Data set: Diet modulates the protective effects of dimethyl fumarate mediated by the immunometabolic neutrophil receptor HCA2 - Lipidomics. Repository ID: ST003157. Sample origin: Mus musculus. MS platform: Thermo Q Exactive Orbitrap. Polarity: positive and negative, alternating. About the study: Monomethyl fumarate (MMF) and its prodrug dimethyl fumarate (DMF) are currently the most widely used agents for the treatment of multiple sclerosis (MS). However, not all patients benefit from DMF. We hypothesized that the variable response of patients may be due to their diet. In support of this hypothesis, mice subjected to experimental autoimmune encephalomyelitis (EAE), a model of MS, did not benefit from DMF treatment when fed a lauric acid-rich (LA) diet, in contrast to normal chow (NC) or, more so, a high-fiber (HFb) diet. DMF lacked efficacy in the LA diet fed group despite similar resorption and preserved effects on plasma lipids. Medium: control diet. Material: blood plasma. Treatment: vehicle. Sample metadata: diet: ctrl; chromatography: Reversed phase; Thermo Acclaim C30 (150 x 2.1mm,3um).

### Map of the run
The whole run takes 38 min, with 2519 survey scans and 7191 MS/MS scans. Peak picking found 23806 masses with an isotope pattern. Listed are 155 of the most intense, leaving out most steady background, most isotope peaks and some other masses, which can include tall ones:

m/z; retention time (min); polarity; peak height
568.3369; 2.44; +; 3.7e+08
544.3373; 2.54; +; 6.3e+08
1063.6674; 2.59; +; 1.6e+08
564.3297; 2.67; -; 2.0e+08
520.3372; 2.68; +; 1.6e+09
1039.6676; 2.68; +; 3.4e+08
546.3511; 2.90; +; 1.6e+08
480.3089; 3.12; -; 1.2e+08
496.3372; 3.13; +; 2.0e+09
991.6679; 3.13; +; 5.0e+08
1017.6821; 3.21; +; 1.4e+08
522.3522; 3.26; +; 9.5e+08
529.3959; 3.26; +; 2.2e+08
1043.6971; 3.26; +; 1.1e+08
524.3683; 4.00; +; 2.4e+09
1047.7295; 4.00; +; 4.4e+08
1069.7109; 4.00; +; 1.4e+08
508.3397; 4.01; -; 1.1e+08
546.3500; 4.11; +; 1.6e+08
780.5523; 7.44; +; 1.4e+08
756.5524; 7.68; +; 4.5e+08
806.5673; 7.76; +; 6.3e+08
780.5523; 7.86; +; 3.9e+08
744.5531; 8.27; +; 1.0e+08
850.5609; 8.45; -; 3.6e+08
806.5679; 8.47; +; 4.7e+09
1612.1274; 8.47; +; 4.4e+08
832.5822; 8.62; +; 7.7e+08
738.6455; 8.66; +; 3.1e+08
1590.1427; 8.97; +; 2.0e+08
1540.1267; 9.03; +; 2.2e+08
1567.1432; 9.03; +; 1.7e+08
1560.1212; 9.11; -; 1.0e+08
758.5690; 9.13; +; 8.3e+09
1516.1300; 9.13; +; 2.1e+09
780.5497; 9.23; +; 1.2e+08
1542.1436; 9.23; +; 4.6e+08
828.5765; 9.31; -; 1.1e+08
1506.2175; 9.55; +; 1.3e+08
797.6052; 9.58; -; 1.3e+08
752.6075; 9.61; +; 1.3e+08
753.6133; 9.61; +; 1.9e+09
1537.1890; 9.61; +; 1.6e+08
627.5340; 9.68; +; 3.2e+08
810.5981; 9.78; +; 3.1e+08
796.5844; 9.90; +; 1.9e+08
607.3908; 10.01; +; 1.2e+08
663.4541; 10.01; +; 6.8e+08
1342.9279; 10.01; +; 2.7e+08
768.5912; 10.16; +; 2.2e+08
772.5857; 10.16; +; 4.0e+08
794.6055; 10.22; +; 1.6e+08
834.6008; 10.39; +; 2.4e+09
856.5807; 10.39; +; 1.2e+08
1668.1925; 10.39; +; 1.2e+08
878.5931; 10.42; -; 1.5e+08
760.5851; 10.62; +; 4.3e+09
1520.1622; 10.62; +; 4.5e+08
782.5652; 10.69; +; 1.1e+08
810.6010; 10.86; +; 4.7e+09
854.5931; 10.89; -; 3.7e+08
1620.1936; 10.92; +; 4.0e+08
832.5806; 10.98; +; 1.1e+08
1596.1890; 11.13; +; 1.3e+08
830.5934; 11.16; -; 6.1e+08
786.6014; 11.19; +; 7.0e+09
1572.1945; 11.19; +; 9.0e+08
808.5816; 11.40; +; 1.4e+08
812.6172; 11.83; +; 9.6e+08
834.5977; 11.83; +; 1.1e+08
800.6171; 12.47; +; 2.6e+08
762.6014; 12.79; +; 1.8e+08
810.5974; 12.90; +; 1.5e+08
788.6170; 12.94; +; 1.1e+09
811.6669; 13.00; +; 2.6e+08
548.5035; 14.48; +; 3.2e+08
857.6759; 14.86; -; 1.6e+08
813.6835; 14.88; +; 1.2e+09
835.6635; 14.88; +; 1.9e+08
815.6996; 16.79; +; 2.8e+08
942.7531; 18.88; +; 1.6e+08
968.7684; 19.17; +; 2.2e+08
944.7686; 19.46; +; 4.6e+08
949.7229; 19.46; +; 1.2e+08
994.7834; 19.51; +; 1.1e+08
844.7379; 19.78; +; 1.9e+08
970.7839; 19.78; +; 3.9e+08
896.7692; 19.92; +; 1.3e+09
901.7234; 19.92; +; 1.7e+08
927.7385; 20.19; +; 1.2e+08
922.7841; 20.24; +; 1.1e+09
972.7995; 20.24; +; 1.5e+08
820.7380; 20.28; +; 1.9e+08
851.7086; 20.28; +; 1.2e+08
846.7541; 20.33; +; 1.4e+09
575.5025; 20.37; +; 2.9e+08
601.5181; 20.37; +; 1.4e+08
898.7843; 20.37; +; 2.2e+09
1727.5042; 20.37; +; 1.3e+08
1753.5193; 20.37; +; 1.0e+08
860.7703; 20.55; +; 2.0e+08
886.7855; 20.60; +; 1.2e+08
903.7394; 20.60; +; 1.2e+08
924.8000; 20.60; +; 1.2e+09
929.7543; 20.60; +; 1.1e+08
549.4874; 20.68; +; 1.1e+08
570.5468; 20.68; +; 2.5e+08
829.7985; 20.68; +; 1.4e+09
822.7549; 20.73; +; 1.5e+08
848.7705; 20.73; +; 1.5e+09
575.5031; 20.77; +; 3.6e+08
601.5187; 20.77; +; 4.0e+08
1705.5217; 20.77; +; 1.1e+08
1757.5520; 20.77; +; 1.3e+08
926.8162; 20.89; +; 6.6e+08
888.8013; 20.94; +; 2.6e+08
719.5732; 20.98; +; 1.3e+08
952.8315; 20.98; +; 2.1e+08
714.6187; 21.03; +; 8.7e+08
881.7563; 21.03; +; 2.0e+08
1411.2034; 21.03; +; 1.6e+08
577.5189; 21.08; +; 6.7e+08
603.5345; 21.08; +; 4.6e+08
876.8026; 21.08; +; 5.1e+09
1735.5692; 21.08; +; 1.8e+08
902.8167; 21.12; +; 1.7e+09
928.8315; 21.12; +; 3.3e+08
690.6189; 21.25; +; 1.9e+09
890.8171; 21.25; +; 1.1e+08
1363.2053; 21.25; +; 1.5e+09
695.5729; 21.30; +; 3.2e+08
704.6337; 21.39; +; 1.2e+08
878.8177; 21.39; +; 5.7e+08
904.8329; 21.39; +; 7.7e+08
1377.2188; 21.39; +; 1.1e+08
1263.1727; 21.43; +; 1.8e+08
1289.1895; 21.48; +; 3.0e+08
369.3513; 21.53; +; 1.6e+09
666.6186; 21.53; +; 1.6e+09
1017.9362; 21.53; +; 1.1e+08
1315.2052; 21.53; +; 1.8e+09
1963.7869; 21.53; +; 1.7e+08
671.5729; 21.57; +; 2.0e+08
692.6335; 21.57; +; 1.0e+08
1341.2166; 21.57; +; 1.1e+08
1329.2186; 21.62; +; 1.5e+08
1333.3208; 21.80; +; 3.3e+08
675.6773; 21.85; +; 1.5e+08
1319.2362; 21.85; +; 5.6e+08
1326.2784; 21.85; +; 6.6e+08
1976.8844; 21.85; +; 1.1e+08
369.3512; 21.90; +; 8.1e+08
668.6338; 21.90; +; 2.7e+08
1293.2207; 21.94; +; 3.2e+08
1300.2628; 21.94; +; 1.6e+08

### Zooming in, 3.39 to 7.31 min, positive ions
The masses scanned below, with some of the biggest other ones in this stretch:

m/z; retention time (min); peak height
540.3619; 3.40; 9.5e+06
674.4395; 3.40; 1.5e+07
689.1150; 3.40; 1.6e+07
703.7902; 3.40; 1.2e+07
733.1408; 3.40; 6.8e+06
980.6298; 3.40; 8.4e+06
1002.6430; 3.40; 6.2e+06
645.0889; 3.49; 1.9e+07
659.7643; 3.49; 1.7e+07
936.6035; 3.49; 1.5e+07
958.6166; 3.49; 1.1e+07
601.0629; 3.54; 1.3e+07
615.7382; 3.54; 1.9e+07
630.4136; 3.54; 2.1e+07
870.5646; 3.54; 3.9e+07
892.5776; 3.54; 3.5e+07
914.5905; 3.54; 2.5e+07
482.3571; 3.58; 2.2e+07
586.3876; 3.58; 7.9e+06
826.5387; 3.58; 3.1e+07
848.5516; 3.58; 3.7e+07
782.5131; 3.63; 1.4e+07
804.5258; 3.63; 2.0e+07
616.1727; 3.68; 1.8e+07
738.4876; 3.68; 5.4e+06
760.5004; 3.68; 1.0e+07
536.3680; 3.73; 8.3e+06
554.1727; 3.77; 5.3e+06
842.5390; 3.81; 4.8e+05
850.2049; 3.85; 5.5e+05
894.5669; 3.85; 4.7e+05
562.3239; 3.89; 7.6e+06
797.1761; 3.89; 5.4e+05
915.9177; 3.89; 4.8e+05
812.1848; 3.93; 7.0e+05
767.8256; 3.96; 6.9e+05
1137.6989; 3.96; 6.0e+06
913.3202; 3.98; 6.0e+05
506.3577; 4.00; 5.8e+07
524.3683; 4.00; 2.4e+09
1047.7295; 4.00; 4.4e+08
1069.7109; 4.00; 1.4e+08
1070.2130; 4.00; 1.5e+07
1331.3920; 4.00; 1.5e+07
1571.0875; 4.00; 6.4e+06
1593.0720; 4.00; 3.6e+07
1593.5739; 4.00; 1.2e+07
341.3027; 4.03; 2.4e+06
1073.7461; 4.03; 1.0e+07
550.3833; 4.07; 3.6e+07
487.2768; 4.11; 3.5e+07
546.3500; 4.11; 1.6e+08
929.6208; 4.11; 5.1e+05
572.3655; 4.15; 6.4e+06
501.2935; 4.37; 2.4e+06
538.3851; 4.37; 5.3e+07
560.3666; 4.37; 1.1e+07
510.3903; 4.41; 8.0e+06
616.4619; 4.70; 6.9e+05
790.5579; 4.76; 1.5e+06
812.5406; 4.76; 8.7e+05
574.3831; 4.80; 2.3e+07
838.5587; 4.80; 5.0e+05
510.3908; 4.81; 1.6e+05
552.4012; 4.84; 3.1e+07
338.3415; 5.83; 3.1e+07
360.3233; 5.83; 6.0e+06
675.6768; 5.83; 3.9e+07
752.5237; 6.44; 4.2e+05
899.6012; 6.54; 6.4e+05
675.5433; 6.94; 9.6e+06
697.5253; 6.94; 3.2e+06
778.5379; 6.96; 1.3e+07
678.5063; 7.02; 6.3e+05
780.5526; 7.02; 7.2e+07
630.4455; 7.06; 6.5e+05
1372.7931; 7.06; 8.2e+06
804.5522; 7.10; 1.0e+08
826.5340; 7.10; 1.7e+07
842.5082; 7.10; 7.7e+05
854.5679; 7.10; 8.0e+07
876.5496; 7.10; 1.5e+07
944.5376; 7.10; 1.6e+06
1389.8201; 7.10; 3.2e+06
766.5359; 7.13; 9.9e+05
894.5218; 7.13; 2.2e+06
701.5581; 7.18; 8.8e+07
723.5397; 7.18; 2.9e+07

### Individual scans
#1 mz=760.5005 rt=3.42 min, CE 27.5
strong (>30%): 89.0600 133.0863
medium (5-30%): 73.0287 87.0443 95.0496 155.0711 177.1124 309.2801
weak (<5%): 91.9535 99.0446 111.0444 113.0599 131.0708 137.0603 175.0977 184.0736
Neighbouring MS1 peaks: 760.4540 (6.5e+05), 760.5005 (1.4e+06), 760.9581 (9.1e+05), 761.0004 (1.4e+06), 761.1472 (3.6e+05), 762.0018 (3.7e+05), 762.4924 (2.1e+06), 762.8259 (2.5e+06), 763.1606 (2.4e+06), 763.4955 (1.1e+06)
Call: Small ions: 89.0600 C4H9O2+, 87.0443 C4H7O2+, 73.0287 C3H5O2+. Possible markers: 89.0600 (polyethylene glycol unit). The spectrum may be mixed.

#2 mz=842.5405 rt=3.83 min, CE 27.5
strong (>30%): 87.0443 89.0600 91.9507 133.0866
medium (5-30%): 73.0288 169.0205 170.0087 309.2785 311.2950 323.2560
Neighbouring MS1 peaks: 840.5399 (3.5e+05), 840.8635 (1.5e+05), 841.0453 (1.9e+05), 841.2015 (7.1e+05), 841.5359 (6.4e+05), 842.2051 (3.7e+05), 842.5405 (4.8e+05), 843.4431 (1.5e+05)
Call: Small ions: 170.0087 C6H4NO5+, 89.0600 C4H9O2+, 87.0443 C4H7O2+, 73.0288 C3H5O2+. Possible markers: 89.0600 (polyethylene glycol unit).

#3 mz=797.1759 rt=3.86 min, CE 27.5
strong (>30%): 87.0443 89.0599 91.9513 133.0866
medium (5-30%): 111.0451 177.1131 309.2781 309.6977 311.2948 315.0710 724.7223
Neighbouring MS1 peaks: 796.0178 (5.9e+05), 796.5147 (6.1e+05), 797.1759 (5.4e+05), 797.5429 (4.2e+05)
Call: Small ions: 111.0451 C6H7O2+, 89.0599 C4H9O2+, 87.0443 C4H7O2+. Possible markers: 89.0599 (polyethylene glycol unit).

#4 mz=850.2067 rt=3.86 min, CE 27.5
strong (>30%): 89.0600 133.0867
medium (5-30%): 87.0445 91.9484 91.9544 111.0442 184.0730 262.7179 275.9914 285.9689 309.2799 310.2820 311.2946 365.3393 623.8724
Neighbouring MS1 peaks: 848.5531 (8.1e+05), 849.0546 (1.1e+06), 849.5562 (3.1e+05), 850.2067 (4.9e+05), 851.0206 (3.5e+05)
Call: Small ions: 89.0600 C4H9O2+, 87.0445 C4H7O2+. Possible markers: 89.0600 (polyethylene glycol unit).

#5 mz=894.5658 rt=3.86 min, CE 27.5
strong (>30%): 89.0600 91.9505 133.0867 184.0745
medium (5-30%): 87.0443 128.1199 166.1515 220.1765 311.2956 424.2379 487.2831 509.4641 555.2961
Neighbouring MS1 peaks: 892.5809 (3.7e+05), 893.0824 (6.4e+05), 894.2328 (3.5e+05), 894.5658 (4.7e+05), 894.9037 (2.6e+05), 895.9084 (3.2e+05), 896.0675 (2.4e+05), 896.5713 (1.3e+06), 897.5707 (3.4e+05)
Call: Small ions: 89.0600 C4H9O2+, 87.0443 C4H7O2+. Possible markers: 89.0600 (polyethylene glycol unit). The spectrum may be mixed.

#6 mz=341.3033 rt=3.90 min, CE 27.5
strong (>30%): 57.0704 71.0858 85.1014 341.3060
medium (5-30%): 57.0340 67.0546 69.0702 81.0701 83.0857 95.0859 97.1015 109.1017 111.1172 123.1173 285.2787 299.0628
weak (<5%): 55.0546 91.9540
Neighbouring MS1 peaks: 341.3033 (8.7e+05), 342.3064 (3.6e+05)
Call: Ion formula C21H41O3+; adduct and structure open. Confidence 1.00. Likely class: Glycerolipids.
Fragment ions: 55.0546 C4H7+ | 57.0340 C3H5O+ | 57.0704 C4H9+ | 67.0546 C5H7+ | 69.0702 C5H9+ | 71.0858 C5H11+ | 81.0701 C6H9+ | 83.0857 C6H11+ | 85.1014 C6H13+ | 95.0859 C7H11+ | 97.1015 C7H13+ | 109.1017 C8H13+ | 111.1172 C8H15+ | 123.1173 C9H15+ | 285.2787 C18H37O2+ (loss of C3H4O) | 341.3060 precursor

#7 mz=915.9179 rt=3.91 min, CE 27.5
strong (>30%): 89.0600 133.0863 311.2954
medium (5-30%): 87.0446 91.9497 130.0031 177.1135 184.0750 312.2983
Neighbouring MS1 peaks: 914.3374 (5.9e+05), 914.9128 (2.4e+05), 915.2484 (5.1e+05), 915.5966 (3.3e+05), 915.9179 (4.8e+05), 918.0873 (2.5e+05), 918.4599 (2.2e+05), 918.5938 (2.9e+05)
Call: Small ions: 89.0600 C4H9O2+, 87.0446 C4H7O2+. Possible markers: 89.0600 (polyethylene glycol unit).

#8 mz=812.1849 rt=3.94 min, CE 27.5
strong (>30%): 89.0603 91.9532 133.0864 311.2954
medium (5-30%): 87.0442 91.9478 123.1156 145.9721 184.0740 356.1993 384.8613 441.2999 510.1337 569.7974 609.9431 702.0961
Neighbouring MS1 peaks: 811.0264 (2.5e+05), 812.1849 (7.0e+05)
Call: Small ions: 89.0603 C4H9O2+, 87.0442 C4H7O2+. Possible markers: 89.0603 (polyethylene glycol unit).

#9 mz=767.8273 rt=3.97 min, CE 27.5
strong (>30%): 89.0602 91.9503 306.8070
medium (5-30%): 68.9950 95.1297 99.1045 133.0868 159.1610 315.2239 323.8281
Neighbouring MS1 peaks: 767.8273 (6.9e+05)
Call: Small ions: 159.1610 C7H19N4+, 89.0602 C4H9O2+. Possible markers: 89.0602 (polyethylene glycol unit).

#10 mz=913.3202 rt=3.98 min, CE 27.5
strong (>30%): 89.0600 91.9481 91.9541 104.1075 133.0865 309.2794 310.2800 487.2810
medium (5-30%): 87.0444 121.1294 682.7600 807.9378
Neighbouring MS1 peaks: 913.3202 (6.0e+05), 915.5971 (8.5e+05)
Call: Small ions: 104.1075 C5H14NO+, 89.0600 C4H9O2+, 87.0444 C4H7O2+. Possible markers: 104.1075 (choline), 89.0600 (polyethylene glycol unit).

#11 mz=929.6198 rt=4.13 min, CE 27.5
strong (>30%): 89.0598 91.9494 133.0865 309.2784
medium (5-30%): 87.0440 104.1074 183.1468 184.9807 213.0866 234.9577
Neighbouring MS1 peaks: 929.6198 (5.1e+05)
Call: Small ions: 104.1074 C5H14NO+, 89.0598 C4H9O2+, 87.0440 C4H7O2+. Possible markers: 104.1074 (choline), 89.0598 (polyethylene glycol unit).

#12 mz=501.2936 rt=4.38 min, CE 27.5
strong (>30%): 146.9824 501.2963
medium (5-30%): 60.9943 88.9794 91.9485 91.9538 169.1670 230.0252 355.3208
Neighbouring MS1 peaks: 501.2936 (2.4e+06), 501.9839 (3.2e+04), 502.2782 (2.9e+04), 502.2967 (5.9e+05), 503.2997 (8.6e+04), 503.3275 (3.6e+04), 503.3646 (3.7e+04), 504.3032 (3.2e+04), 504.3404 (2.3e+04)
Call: Ion formula C24H47NaO7P+; adduct and structure open. This ion alone may not settle the call. Confidence 0.97.
Fragment ions: 146.9824 C2H5NaO4P+ | 355.3208 C22H43O3+ (loss of C2H4NaO4P) | 501.2963 precursor

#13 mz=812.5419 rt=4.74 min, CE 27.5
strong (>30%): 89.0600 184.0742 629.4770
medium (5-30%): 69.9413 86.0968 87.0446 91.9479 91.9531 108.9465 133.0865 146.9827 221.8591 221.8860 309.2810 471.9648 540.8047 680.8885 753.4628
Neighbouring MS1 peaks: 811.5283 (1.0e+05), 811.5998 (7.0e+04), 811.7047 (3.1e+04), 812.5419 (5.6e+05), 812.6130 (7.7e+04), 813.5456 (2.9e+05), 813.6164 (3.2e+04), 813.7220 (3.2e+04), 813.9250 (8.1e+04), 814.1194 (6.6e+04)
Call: Tentatively the lipid PC 34:2;O2 (C42H80NO10P, [M+Na]+). This ion alone may not settle the call. Confidence 0.56.
Fragment ions: 86.0968 C5H12N+ | 87.0446 C4H7O2+ | 146.9827 C2H5NaO4P+ | 309.2810 C20H37O2+

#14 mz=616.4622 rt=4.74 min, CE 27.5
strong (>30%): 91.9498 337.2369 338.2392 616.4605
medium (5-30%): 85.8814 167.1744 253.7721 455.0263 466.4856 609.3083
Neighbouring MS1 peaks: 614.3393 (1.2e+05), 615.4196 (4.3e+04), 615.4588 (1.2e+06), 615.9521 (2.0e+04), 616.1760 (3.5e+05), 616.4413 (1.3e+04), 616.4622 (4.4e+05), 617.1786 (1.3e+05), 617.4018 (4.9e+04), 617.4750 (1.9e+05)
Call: Ion formula probably C36H64NaO6+. The selected precursor is its M+1 isotope peak.

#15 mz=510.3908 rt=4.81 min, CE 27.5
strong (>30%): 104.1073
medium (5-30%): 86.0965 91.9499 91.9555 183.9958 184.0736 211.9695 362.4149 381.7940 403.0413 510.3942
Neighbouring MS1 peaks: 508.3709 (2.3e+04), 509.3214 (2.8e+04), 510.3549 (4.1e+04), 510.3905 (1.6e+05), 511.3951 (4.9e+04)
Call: C26H57NO6P+; most likely C26H56NO6P as [M+H]+. No structure assigned. Confidence 0.95.
Fragment ions: 86.0965 C5H12N+ | 104.1073 C5H14NO+ | 184.0736 C5H15NO4P+ | 510.3942 precursor

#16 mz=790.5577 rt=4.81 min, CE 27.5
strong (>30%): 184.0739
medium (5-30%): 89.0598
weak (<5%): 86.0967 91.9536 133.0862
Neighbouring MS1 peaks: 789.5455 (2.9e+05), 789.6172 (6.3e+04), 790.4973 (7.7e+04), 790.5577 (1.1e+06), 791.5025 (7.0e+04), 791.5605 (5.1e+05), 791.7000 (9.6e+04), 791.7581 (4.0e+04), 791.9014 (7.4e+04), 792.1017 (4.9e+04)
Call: Comes out with scan 13, and together they fit one molecule, C42H80NO10P, as [M+Na]+ there and [M+H]+ here. The ion is then C42H81NO10P+.
Fragment ions: 184.0739 C5H15NO4P+

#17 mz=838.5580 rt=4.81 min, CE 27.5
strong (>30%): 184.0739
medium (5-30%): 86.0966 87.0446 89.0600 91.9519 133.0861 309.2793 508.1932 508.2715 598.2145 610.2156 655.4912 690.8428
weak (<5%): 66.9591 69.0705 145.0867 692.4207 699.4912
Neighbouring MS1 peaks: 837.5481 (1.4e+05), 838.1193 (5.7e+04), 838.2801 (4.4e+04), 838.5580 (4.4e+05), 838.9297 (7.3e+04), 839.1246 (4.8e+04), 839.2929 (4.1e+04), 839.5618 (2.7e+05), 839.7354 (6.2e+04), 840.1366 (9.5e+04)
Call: Ion formula C46H81NO10P+; adduct and structure open. Confidence 0.95. Likely class: Glycerophospholipids.
Fragment ions: 86.0966 C5H12N+ | 87.0446 C4H7O2+ | 184.0739 C5H15NO4P+ | 309.2793 C20H37O2+ | 508.2715 C23H43NO9P+

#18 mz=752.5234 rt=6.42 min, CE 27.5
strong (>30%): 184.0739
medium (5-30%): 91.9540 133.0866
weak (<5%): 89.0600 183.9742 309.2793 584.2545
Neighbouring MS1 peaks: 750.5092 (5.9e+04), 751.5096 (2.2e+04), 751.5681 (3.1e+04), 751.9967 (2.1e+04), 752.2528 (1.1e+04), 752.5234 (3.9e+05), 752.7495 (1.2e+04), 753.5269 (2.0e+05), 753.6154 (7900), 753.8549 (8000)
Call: PC 34:5, C42H74NO8P, [M+H]+; phosphatidylcholine by its class-specific fragments. Only the total of carbons and double bonds is known.
Fragment ions: 184.0739 C5H15NO4P+ | 309.2793 C20H37O2+

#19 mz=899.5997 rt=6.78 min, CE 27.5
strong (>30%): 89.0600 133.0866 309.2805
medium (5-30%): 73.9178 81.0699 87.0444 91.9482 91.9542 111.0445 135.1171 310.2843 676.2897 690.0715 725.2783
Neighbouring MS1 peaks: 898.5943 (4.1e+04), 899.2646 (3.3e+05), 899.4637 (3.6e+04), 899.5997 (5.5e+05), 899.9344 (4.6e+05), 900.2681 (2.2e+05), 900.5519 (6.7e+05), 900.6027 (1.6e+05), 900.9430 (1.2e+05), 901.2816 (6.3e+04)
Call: Small ions: 135.1171 C10H15+, 89.0600 C4H9O2+, 87.0444 C4H7O2+, 81.0699 C6H9+. Possible markers: 89.0600 (polyethylene glycol unit). The spectrum may be mixed.

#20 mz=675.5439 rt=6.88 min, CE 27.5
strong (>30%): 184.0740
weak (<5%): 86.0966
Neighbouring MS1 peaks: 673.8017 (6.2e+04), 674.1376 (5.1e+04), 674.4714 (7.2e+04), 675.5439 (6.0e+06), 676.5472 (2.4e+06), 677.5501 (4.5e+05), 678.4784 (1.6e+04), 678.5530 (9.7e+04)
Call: C37H76N2O6P+; most likely C37H75N2O6P as [M+H]+. No structure assigned. Confidence 0.95.
Fragment ions: 184.0740 C5H15NO4P+

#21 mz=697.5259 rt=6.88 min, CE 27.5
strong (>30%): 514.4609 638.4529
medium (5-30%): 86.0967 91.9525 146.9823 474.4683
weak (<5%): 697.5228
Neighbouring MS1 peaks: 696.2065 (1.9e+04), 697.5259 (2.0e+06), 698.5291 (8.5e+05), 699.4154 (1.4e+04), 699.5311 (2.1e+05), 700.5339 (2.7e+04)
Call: Appears at about the same time as scan 20, and the two masses fit one molecule, C37H75N2O6P, as [M+H]+ there and [M+Na]+ here. Lipid SM 32:1;O2 (C37H75N2O6P, [M+Na]+); chains and positions are not fixed. Confidence 0.95.
Fragment ions: 86.0967 C5H12N+ | 146.9823 C2H5NaO4P+ | 638.4529 C34H66NNaO6P+ (loss of C3H9N) | 697.5228 precursor

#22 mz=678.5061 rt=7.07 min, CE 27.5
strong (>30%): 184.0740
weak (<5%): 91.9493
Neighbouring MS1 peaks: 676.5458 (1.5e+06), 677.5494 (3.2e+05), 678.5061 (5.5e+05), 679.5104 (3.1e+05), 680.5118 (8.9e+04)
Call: Lipid: PC 28:0 (C36H72NO8P, [M+H]+).
Fragment ions: 184.0740 C5H15NO4P+

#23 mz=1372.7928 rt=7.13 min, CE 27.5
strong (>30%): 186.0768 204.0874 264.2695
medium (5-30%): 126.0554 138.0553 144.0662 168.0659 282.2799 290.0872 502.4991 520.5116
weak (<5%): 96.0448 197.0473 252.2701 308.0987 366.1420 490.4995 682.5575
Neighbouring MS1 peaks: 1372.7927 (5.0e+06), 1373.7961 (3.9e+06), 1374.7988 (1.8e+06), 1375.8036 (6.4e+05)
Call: [M+H]+ of C65H117N3O27; a weak lead is CCCCCCCCCCCCCC=CC(O)C(COC1OC(CO)C(OC2OC(CO)C(OC3OC(CO)C(O)C(O)C3NC(C)=O)C(OC3(C(=O)O)CC(O)C(NC(=O)CO)C(C(O)C(O)CO)O3)C2O)C(O)C1O)NC(=O)CCCCCCCCCCCCCCC or something close to it. Confidence 0.52.
Fragment ions: 126.0554 C6H8NO2+ | 138.0553 C7H8NO2+ | 144.0662 C6H10NO3+ | 168.0659 C8H10NO3+ | 186.0768 C8H12NO4+ | 204.0874 C8H14NO5+ | 252.2701 C17H34N+ | 264.2695 C18H34N+ | 282.2799 C18H36NO+ | 290.0872 C11H16NO8+
Candidates for C65H117N3O27 [M+H]+, with the chance of each: CCCCCCCCCCCCCC=CC(O)C(COC1OC(CO)C(OC2OC(CO)C(OC3OC(CO)C(O)C(O)C3NC(C)=O)C(OC3(C(=O)O)CC(O)C(NC(=O)CO)C(C(O)C(O)CO)O3)C2O)C(O)C1O)NC(=O)CCCCCCCCCCCCCCC (38%) | something else (62%)

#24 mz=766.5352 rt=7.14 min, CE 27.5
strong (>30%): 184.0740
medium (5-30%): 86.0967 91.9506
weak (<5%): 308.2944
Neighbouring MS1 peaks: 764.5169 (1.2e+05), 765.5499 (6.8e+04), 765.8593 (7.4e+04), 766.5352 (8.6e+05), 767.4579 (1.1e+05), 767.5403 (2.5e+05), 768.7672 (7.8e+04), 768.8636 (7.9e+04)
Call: Ion formula probably C43H77NO8P+. Confidence 0.72.
Fragment ions: 86.0967 C5H12N+ | 184.0740 C5H15NO4P+ | 308.2944 C20H38NO+

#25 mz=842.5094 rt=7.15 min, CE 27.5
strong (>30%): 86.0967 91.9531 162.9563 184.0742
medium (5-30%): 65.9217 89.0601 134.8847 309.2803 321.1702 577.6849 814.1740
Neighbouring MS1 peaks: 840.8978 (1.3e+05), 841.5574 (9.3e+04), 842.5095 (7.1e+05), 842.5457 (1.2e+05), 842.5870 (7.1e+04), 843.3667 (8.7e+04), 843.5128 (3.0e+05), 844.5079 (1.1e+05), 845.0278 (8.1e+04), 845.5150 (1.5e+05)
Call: Probably PC 38:7, C46H78NO8P, as [M+K]+. This ion alone may not settle the call. Confidence 0.86.
Fragment ions: 86.0967 C5H12N+ | 162.9563 C2H5KO4P+ | 309.2803 C20H37O2+ | 321.1702 C18H25O5+

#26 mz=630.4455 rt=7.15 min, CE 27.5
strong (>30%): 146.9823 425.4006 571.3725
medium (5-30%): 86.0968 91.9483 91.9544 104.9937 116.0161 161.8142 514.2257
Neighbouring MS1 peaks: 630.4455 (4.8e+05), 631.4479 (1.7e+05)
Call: C32H66NNaO7P+; most likely C32H66NO7P as [M+Na]+. No structure assigned. Confidence 0.70. Likely class: Glycerophospholipids.
Fragment ions: 86.0968 C5H12N+ | 146.9823 C2H5NaO4P+ | 425.4006 C27H53O3+ | 571.3725 C29H57NaO7P+ (loss of C3H9N)

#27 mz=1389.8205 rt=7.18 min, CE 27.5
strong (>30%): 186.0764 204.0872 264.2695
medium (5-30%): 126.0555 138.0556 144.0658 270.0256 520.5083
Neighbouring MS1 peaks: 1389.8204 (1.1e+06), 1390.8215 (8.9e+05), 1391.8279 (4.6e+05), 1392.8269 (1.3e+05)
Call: Appears at about the same time as scan 23, and the two masses fit one molecule, C65H117N3O27, as [M+H]+ there and [M+NH4]+ here. [M+NH4]+ of C65H117N3O27; a weak lead is CCCCCCCCCCCCCC=CC(O)C(COC1OC(CO)C(OC2OC(CO)C(OC3OC(CO)C(O)C(O)C3NC(C)=O)C(OC3(C(=O)O)CC(O)C(NC(=O)CO)C(C(O)C(O)CO)O3)C2O)C(O)C1O)NC(=O)CCCCCCCCCCCCCCC or something close to it. Confidence 0.50.
Fragment ions: 126.0555 C6H8NO2+ | 138.0556 C7H8NO2+ | 144.0658 C6H10NO3+ | 186.0764 C8H12NO4+ | 204.0872 C8H14NO5+ | 264.2695 C18H34N+ | 270.0256 C10H8NO8+
Candidates for C65H117N3O27 [M+NH4]+, with the chance of each: CCCCCCCCCCCCCC=CC(O)C(COC1OC(CO)C(OC2OC(CO)C(OC3OC(CO)C(O)C(O)C3NC(C)=O)C(OC3(C(=O)O)CC(O)C(NC(=O)CO)C(C(O)C(O)CO)O3)C2O)C(O)C1O)NC(=O)CCCCCCCCCCCCCCC (17%) | something else (83%)

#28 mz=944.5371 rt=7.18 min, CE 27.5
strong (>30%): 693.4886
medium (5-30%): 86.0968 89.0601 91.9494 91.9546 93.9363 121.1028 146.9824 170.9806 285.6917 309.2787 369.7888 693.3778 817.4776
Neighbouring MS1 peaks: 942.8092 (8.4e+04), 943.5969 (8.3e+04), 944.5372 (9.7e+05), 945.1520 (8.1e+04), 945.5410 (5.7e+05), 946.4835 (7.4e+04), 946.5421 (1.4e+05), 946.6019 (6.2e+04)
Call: Small ions: 121.1028 C9H13+, 89.0601 C4H9O2+, 86.0968 C5H12N+. Possible markers: 86.0968 (leucine or isoleucine immonium).

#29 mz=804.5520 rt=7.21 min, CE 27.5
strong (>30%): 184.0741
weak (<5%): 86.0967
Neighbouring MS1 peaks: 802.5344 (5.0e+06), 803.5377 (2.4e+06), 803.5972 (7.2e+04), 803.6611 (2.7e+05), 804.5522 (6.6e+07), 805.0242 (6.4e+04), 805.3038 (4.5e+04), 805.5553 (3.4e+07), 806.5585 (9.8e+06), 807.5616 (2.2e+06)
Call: Appears at about the same time as scan 25, and the two masses fit one molecule, C46H78NO8P, as [M+K]+ there and [M+H]+ here. So this ion is probably C46H79NO8P+.
Fragment ions: 86.0967 C5H12N+ | 184.0741 C5H15NO4P+

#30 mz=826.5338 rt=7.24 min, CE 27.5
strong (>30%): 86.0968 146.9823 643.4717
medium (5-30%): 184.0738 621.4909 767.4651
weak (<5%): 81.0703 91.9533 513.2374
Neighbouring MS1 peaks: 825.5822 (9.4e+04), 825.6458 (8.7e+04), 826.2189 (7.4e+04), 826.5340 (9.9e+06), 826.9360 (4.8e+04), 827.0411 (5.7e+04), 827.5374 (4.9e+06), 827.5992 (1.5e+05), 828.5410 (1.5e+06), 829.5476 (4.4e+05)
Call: Comes out with scan 25, and together they fit one molecule, C46H78NO8P, as [M+K]+ there and [M+Na]+ here. The ion is then C46H78NNaO8P+.
Fragment ions: 86.0968 C5H12N+ | 146.9823 C2H5NaO4P+ | 767.4651 C43H69NaO8P+ (loss of C3H9N)

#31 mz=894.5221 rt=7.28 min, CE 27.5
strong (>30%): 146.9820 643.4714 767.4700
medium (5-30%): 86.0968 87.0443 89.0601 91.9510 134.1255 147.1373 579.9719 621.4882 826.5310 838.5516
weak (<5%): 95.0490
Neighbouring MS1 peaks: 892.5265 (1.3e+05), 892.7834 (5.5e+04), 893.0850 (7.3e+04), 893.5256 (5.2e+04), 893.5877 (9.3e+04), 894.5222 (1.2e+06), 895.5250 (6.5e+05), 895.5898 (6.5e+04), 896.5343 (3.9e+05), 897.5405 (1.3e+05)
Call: Small ions: 147.1373 C8H19O2+, 89.0601 C4H9O2+, 87.0443 C4H7O2+, 86.0968 C5H12N+. Possible markers: 86.0968 (leucine or isoleucine immonium).

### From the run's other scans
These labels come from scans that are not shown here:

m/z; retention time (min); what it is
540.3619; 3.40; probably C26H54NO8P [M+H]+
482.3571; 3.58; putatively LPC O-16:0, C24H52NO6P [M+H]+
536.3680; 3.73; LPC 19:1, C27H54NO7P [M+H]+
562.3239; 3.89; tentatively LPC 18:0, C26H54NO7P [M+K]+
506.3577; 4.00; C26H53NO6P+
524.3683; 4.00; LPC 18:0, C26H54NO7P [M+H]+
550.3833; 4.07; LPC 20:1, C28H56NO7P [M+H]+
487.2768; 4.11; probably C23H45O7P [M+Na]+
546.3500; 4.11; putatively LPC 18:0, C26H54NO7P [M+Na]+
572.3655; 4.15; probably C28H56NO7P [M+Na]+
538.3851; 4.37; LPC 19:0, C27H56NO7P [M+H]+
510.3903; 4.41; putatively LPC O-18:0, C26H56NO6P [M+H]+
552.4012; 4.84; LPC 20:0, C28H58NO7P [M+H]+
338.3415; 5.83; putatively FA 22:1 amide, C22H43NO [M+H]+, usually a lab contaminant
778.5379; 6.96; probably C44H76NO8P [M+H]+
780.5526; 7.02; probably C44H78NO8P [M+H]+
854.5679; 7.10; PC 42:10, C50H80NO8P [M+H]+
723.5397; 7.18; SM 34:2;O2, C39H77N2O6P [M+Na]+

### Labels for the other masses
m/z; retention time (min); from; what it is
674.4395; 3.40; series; probably a PEG-type polymer or detergent, in a series 44.026 Da apart in neutral mass
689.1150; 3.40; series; probably a PEG-type polymer or detergent, in a series 44.026 Da apart in neutral mass
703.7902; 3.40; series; probably a PEG-type polymer or detergent, in a series 44.026 Da apart in neutral mass
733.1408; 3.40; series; probably a PEG-type polymer or detergent, in a series 44.026 Da apart in neutral mass
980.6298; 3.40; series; probably a PEG-type polymer or detergent, in a series 44.026 Da apart in neutral mass
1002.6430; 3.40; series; probably a PEG-type polymer or detergent, in a series 44.026 Da apart in neutral mass
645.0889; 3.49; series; probably a PEG-type polymer or detergent, in a series 44.026 Da apart in neutral mass
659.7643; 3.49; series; probably a PEG-type polymer or detergent, in a series 44.026 Da apart in neutral mass
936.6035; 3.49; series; probably a PEG-type polymer or detergent, in a series 44.026 Da apart in neutral mass
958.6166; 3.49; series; probably a PEG-type polymer or detergent, in a series 44.026 Da apart in neutral mass
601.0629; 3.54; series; probably a PEG-type polymer or detergent, in a series 44.026 Da apart in neutral mass
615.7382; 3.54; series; probably a PEG-type polymer or detergent, in a series 44.026 Da apart in neutral mass
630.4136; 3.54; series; probably a PEG-type polymer or detergent, in a series 44.026 Da apart in neutral mass
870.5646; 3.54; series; probably a PEG-type polymer or detergent, in a series 44.026 Da apart in neutral mass
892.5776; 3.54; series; probably a PEG-type polymer or detergent, in a series 44.026 Da apart in neutral mass
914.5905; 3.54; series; probably a PEG-type polymer or detergent, in a series 44.026 Da apart in neutral mass
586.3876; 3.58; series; probably a PEG-type polymer or detergent, in a series 44.026 Da apart in neutral mass
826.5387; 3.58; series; probably a PEG-type polymer or detergent, in a series 44.026 Da apart in neutral mass
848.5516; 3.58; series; probably a PEG-type polymer or detergent, in a series 44.026 Da apart in neutral mass
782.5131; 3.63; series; probably a PEG-type polymer or detergent, in a series 44.026 Da apart in neutral mass
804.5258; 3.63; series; probably a PEG-type polymer or detergent, in a series 44.026 Da apart in neutral mass
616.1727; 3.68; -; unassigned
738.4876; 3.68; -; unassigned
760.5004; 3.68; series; probably a PEG-type polymer or detergent, in a series 44.026 Da apart in neutral mass
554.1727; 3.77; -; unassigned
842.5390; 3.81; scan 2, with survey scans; probably an isotope peak of 841.5395
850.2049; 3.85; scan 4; unassigned
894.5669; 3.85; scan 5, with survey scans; probably an isotope peak of 894.2314
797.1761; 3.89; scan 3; unassigned
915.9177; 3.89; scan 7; unassigned
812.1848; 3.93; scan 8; unassigned
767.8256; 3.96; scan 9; unassigned
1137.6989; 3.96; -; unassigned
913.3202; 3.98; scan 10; unassigned
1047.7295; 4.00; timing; probably [2M+H]+ of the molecule that gives 524.3683 (LPC 18:0)
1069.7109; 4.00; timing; probably [2M+Na]+ of the molecule that gives 524.3683 (LPC 18:0)
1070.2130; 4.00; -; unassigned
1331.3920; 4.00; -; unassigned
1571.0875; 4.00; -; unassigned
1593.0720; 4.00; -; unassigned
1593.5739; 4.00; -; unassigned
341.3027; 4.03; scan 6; C21H41O3+
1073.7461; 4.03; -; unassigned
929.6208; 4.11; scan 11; unassigned
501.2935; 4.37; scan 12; probably C24H47NaO7P+
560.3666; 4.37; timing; probably [M+Na]+ of the molecule that gives 538.3851 (LPC 19:0)
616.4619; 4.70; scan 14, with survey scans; probably an isotope peak of 615.4586
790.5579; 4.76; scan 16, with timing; probably [M+H]+ of the molecule that gives 812.5406 (tentatively PC 34:2;O2)
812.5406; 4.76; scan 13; tentatively PC 34:2;O2, C42H80NO10P [M+Na]+
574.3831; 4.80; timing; probably [M+Na]+ of the molecule that gives 552.4012 (LPC 20:0)
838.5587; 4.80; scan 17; C46H81NO10P+
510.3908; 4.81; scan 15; probably C26H56NO6P [M+H]+
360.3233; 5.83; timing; probably [M+Na]+ of the molecule that gives 338.3415 (putatively FA 22:1 amide), usually a lab contaminant
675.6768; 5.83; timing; probably [2M+H]+ of the molecule that gives 338.3415 (putatively FA 22:1 amide), usually a lab contaminant
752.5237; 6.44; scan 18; PC 34:5, C42H74NO8P [M+H]+
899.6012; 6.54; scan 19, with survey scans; probably an isotope peak of 899.2662
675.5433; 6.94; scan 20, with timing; probably [M+H]+ of the molecule that gives 697.5253 (SM 32:1;O2)
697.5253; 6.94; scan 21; SM 32:1;O2, C37H75N2O6P [M+Na]+
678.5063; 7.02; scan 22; PC 28:0, C36H72NO8P [M+H]+
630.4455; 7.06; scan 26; probably C32H66NO7P [M+Na]+
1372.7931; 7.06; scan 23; tentatively CCCCCCCCCCCCCC=CC(O)C(COC1OC(CO)C(OC2OC(CO)C(OC3OC(CO)C(O)C(O)C3NC(C)=O)C(OC3(C(=O)O)CC(O)C(NC(=O)CO)C(C(O)C(O)CO)O3)C2O)C(O)C1O)NC(=O)CCCCCCCCCCCCCCC or an isomer, C65H117N3O27 [M+H]+
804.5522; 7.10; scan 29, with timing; probably [M+H]+ of the molecule that gives 842.5082 (likely PC 38:7)
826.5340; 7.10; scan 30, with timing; probably [M+Na]+ of the molecule that gives 842.5082 (likely PC 38:7)
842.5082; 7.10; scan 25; likely PC 38:7, C46H78NO8P [M+K]+
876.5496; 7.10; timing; probably [M+Na]+ of the molecule that gives 854.5679 (PC 42:10)
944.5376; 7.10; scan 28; unassigned
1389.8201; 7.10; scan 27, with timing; probably [M+NH4]+ of the molecule that gives 1372.7931 (C65H117N3O27)
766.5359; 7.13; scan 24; tentatively C43H77NO8P+
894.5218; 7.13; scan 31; unassigned
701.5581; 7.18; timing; probably [M+H]+ of the molecule that gives 723.5397 (SM 34:2;O2)

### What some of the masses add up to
- At 4.00 min, 3 masses probably come from one molecule, LPC 18:0 (C26H54NO7P): 524.3683 [M+H]+, 1047.7295 [2M+H]+ and 1069.7109 [2M+Na]+.
- At 4.37 min, 2 masses probably come from one molecule, LPC 19:0 (C27H56NO7P): 538.3851 [M+H]+ and 560.3666 [M+Na]+.
- At 4.76 min, 2 masses probably come from one molecule, tentatively PC 34:2;O2 (C42H80NO10P): 812.5406 [M+Na]+ and 790.5579 [M+H]+.
- At 4.84 min, 2 masses probably come from one molecule, LPC 20:0 (C28H58NO7P): 552.4012 [M+H]+ and 574.3831 [M+Na]+.
- At 5.83 min, 3 masses probably come from one molecule, putatively FA 22:1 amide (C22H43NO), usually a lab contaminant: 338.3415 [M+H]+, 360.3233 [M+Na]+ and 675.6768 [2M+H]+.
- At 6.94 min, 2 masses probably come from one molecule, SM 32:1;O2 (C37H75N2O6P): 697.5253 [M+Na]+ and 675.5433 [M+H]+.
- At 7.06 min, 2 masses probably come from one molecule, tentatively CCCCCCCCCCCCCC=CC(O)C(COC1OC(CO)C(OC2OC(CO)C(OC3OC(CO)C(O)C(O)C3NC(C)=O)C(OC3(C(=O)O)CC(O)C(NC(=O)CO)C(C(O)C(O)CO)O3)C2O)C(O)C1O)NC(=O)CCCCCCCCCCCCCCC or an isomer (C65H117N3O27): 1372.7931 [M+H]+ and 1389.8201 [M+NH4]+.
- At 7.10 min, 3 masses probably come from one molecule, likely PC 38:7 (C46H78NO8P): 842.5082 [M+K]+, 804.5522 [M+H]+ and 826.5340 [M+Na]+.
- At 7.10 min, 2 masses probably come from one molecule, PC 42:10 (C50H80NO8P): 854.5679 [M+H]+ and 876.5496 [M+Na]+.
- At 7.18 min, 2 masses probably come from one molecule, SM 34:2;O2 (C39H77N2O6P): 723.5397 [M+Na]+ and 701.5581 [M+H]+.